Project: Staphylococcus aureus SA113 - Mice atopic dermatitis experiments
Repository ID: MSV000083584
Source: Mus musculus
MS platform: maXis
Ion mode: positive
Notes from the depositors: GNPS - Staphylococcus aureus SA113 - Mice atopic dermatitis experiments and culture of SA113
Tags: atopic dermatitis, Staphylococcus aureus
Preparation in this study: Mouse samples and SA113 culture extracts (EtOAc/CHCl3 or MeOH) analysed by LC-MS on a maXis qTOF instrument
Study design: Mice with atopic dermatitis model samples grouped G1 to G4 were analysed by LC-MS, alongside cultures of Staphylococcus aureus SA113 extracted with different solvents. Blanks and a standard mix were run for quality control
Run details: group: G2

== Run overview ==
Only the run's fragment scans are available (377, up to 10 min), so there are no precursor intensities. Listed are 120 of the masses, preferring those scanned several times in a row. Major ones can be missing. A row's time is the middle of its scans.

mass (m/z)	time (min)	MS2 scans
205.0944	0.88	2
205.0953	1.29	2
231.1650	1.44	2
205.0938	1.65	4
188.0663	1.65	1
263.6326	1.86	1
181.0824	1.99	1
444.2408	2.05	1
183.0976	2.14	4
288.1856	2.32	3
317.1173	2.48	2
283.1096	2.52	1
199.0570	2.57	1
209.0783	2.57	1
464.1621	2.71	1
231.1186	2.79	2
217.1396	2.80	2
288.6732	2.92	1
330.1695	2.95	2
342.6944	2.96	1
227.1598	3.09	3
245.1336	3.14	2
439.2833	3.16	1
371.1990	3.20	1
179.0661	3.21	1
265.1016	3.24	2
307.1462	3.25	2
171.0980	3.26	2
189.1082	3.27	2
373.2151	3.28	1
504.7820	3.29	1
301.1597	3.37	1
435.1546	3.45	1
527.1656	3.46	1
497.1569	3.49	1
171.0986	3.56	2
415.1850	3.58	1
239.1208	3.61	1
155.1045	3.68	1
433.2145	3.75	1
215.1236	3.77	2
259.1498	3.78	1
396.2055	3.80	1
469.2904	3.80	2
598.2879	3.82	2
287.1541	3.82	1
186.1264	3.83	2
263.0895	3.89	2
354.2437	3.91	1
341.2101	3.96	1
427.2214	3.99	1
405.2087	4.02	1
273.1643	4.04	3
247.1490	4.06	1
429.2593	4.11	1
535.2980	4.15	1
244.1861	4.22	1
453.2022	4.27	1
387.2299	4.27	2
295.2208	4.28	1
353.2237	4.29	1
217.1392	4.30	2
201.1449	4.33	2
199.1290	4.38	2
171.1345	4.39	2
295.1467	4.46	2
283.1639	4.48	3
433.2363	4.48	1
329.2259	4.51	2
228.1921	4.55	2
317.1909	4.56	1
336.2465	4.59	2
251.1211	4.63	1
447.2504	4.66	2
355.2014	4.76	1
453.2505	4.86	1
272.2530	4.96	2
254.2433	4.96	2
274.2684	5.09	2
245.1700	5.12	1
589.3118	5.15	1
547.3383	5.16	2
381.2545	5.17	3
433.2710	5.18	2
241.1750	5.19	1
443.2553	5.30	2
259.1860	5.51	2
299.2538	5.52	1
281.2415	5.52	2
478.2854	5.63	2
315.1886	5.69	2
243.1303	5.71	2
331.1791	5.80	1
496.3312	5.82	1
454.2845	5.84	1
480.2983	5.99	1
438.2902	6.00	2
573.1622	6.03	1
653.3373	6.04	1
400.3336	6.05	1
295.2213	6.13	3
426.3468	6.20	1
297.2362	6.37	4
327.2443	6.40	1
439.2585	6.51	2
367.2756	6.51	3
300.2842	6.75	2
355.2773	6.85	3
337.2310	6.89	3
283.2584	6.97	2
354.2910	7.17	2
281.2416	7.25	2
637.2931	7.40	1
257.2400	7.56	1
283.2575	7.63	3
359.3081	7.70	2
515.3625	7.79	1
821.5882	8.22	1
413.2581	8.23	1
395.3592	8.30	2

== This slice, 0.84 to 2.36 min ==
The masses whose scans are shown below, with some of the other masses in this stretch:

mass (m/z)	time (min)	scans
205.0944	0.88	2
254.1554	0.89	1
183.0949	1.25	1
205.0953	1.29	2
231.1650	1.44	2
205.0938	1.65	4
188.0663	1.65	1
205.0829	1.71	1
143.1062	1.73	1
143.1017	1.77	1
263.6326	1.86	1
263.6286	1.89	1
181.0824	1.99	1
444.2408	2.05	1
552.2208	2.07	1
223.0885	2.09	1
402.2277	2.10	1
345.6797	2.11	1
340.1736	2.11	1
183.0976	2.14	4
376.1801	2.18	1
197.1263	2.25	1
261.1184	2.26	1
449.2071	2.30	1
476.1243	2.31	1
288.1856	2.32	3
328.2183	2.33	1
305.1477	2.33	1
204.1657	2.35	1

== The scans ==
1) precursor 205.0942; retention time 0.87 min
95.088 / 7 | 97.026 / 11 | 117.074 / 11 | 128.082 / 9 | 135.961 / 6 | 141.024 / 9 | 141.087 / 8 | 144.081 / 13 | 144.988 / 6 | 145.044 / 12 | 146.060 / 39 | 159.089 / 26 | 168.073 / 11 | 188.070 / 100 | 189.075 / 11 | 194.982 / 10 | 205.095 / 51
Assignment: Neutral losses: NH3 to 188.070. Candidate ion formulas, none certain: C11H13N2O2+, score 0.77; C9H14N2NaO2+, score 0.09. If right, neutral C11H12N2O2, [M+H]+. If C11H13N2O2+: fragments: 188.070 C11H10NO2+, 146.060 C9H8NO+, 144.081 C10H10N+. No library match.

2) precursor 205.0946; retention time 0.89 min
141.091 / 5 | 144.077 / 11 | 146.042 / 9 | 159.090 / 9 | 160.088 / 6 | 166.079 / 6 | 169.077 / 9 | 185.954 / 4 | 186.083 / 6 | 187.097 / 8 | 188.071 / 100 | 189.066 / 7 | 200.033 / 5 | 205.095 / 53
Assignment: Neutral losses: NH3 to 188.071. Candidate ion formulas, none certain: C11H13N2O2+, score 0.87. If right, neutral C11H12N2O2, [M+H]+. If C11H13N2O2+: assigned ions: 189.066 C10H9N2O2+, 188.071 C11H10NO2+, 169.077 C11H9N2+. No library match.

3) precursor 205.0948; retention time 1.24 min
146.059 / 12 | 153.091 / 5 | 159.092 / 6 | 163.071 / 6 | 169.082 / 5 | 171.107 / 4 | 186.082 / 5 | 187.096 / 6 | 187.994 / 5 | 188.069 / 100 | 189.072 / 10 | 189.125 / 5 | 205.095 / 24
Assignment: Ion C11H13N2O2+, likely [M+H]+ of C11H12N2O2; structure open. A better scan would help confirm this.
Fragment ions:
  146.059: C9H8NO+ (loss of C2H5NO)
  159.092: C10H11N2+ (loss of CH2O2)
  188.069: C11H10NO2+ (loss of NH3)
Ranked candidates for C11H12N2O2 [M+H]+:
  2-(1H-indol-3-ylmethylamino)acetic acid, O=C(O)CNCc1c[nH]c2ccccc12 (11%)
  Tryptophan, NC(Cc1c[nH]c2ccccc12)C(=O)O (4%)
  something else (85%)

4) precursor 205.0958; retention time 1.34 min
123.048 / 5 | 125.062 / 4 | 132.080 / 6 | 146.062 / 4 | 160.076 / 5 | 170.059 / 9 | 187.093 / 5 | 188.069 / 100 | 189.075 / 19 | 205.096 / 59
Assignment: [M+H]+ of C11H12N2O2, probably Tryptophan, NC(Cc1c[nH]c2ccccc12)C(=O)O. A better scan would help confirm this.
Fragment ions:
  125.062: C7H9O2+ (loss of C4H4N2)
  132.080: C9H10N+ (*Cc1c[nH]c2ccccc12)
  146.062: C9H8NO+ (loss of C2H5NO)
  160.076: C10H10NO+ (loss of CH3NO)
  188.069: C11H10NO2+ (loss of NH3)
  205.096: precursor
Ranked candidates for C11H12N2O2 [M+H]+:
  Tryptophan, NC(Cc1c[nH]c2ccccc12)C(=O)O (71%)
  something else (29%)

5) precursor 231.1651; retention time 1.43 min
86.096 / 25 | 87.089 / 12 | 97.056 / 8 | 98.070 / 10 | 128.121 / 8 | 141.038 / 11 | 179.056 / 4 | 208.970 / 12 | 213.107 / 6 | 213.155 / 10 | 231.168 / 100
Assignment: Neutral losses: H2O to 213.155. Small ions: 86.096 C5H12N+. No formula scored well. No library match.

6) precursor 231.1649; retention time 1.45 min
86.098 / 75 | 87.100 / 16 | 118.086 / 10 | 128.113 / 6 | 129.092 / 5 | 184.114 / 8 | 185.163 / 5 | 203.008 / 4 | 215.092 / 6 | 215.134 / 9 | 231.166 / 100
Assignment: Small ions: 86.098 C5H12N+. No formula scored well. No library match.

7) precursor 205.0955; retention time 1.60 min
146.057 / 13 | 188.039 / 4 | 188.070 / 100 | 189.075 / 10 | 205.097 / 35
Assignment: [M+H]+ of C11H12N2O2, probably Tryptophan, NC(Cc1c[nH]c2ccccc12)C(=O)O. Class: Indoles and derivatives. A better scan would help confirm this.
Fragment ions:
  188.070: C11H10NO2+ (loss of NH3)
  205.097: precursor
Ranked candidates for C11H12N2O2 [M+H]+:
  Tryptophan, NC(Cc1c[nH]c2ccccc12)C(=O)O (72%)
  something else (28%)

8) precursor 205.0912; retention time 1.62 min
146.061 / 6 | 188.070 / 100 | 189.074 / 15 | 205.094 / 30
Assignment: Candidate ion formulas, none certain: C9H12F3N2+, score 0.10. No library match.

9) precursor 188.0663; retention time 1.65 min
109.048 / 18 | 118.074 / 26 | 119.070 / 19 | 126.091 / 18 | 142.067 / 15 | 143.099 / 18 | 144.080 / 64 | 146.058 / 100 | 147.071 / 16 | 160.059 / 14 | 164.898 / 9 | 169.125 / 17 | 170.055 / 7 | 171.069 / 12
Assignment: Elutes with scan 7, and the two masses fit one molecule, C11H12N2O2, as [M+H]+ there and [M+H-NH3]+ here. Without that clue: Neutral losses: C2H2O to 146.058. Small ions: 119.070 C5H11O3+, 109.048 C3H9O4+. No formula scored well. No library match.

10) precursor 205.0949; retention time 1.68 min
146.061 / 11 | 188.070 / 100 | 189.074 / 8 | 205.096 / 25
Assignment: [M+H]+ of C11H12N2O2, probably Tryptophan, NC(Cc1c[nH]c2ccccc12)C(=O)O. Class: Indoles and derivatives.
Fragment ions:
  146.061: C9H8NO+ (loss of C2H5NO)
  188.070: C11H10NO2+ (loss of NH3)
  205.096: precursor
Ranked candidates for C11H12N2O2 [M+H]+:
  Tryptophan, NC(Cc1c[nH]c2ccccc12)C(=O)O (78%)
  something else (22%)

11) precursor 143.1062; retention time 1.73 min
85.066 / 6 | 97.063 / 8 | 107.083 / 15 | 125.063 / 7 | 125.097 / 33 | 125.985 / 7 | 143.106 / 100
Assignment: Ion C8H15O2+, likely [M+H]+ of C8H14O2; structure open. A better scan would help confirm this.
Fragment ions:
  85.066: C5H9O+ (loss of C3H6O)
  125.097: C8H13O+ (loss of H2O)
  143.106: precursor
Ranked candidates for C8H14O2 [M+H]+:
  CCCC1CCCC(=O)O1 (20%)
  2-hydroxy-2,5,5-trimethylcyclopentan-1-one, CC1(C)CCC(C)(O)C1=O (4%)
  gamma-Octanolactone, CCCCC1CCC(=O)O1 (3%)
  3,6-Octanedione, CCC(=O)CCC(=O)CC (3%)
  something else (70%)

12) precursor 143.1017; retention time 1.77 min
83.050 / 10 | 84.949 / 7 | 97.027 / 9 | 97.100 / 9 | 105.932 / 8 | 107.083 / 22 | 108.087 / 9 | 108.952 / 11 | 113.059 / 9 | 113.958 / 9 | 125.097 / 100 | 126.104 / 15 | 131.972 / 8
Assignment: Neutral losses: 2 H2O to 107.083. No formula scored well. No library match.

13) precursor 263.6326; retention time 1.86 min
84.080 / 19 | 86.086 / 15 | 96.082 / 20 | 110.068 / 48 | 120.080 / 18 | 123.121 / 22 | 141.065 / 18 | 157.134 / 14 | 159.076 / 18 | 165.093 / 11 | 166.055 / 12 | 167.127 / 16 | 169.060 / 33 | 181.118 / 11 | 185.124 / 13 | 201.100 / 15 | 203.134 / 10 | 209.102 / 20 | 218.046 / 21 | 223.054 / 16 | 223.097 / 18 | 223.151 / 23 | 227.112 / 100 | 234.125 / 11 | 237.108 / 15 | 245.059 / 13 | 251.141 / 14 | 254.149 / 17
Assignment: No formula scored well. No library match.

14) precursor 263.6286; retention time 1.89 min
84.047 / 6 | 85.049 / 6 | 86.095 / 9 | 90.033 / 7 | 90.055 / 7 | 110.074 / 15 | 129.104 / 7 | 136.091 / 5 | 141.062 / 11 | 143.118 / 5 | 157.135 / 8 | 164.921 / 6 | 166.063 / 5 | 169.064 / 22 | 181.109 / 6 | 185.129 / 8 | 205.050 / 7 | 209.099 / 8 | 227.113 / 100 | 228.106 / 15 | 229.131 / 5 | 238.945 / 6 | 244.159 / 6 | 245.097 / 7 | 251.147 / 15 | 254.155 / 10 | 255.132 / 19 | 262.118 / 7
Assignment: No formula scored well. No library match.

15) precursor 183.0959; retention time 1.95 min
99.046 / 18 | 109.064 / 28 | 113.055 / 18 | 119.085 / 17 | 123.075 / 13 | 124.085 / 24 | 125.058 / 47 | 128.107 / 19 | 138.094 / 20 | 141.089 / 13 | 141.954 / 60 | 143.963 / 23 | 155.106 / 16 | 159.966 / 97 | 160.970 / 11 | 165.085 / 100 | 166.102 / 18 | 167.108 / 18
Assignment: Best ion formula, uncertain: C8H16NaO3+. A better scan would help confirm this.

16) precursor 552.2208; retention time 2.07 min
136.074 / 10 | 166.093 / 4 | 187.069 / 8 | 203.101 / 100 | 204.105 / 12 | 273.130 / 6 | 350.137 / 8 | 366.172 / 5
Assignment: Best ion formula, uncertain: C24H34N5O10+. A better scan would help confirm this.
Fragment ions:
  366.172: C22H24NO4+
Ranked candidates for C24H33N5O10 [M+H]+:
  CC(NC(=O)C(N)CC(=O)O)C(=O)NC(Cc1ccc(O)cc1)C(=O)N1CCCC1C(=O)NC(CO)C(=O)O (29%)
  something else (71%)

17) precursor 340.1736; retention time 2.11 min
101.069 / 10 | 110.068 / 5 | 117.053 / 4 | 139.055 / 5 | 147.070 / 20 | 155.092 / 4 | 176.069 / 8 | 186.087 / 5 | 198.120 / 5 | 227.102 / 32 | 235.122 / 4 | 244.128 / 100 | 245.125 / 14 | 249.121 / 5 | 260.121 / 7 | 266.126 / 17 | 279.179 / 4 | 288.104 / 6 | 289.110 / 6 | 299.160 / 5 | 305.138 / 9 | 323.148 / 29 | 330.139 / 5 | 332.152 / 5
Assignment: Best ion formula, uncertain: C18H22N5O2+. Much of the strong signal is not assigned to this ion.

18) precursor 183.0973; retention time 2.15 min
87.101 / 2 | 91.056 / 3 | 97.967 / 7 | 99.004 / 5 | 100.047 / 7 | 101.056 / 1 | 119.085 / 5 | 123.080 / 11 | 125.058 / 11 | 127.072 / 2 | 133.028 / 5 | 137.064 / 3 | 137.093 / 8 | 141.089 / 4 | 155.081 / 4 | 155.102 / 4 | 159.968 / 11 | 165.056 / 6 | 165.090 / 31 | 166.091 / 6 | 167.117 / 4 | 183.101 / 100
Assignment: Best ion formula, uncertain: C6H11N6O+. A better scan would help confirm this.

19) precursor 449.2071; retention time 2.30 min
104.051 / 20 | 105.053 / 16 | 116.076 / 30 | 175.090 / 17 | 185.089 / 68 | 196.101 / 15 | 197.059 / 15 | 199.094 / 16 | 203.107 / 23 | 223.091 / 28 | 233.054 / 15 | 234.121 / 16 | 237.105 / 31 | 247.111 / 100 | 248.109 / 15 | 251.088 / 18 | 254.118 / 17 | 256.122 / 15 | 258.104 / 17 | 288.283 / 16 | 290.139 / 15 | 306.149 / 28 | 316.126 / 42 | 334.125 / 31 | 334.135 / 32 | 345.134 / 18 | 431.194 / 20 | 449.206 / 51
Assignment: Ion C18H33N4O7S+, likely [M+H]+ of C18H32N4O7S; structure open. A better scan would help confirm this.
Fragment ions:
  104.051: C7H6N+
  175.090: C7H15N2OS+
  196.101: C7H18NO3S+
  199.094: C5H15N2O6+
  203.107: C13H15O2+
  247.111: C10H19N2O3S+
  251.088: C8H15N2O7+
  256.122: C9H22NO5S+
  290.139: C16H20NO4+
  306.149: C12H24N3O4S+
  334.125: C16H20N3O3S+
  345.134: C16H25O6S+
  431.194: C18H31N4O6S+ (loss of H2O)
  449.206: precursor
Ranked candidates for C18H32N4O7S [M+H]+:
  CSCCC(NC(=O)C(NC(=O)C(N)C(C)O)C(C)O)C(=O)N1CCCC1C(=O)O (24%)
  something else (76%)

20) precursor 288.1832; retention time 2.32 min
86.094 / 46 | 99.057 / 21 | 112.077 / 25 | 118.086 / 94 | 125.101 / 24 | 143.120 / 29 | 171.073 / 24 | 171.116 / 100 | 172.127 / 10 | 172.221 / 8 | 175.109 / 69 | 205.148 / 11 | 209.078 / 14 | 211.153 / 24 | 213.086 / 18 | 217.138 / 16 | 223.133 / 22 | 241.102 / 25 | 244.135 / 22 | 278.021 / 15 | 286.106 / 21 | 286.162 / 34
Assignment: Small ions: 143.120 C7H15N2O+, 118.086 C5H12NO2+, 112.077 C6H10NO+. No formula scored well. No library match.

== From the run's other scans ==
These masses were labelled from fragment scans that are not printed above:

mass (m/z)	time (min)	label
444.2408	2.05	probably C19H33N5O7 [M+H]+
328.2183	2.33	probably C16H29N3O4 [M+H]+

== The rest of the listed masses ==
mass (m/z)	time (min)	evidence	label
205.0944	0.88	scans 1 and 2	not assigned
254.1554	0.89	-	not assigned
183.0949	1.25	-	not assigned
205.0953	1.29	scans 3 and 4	likely Tryptophan, C11H12N2O2 [M+H]+
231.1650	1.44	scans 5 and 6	not assigned
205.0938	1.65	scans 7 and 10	likely Tryptophan, C11H12N2O2 [M+H]+
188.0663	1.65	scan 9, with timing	probably [M+H-NH3]+ of the molecule that gives 205.0938 (likely Tryptophan)
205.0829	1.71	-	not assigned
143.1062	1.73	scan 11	probably C8H14O2 [M+H]+
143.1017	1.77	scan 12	not assigned
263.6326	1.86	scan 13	not assigned
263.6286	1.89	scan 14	not assigned
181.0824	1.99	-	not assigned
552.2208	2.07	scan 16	tentatively C24H34N5O10+
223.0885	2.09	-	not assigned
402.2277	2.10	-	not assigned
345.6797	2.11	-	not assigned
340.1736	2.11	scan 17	tentatively C18H22N5O2+ (the spectrum may be mixed)
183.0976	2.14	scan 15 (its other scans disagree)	tentatively C8H16NaO3+
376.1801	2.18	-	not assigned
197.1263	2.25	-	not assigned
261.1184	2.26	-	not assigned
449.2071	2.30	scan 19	probably C18H32N4O7S [M+H]+
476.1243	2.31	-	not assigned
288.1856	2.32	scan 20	not assigned
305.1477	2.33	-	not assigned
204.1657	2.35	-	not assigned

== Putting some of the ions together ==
- At 1.65 min, 2 masses probably come from one molecule, likely Tryptophan (C11H12N2O2): 205.0938 [M+H]+ and 188.0663 [M+H-NH3]+.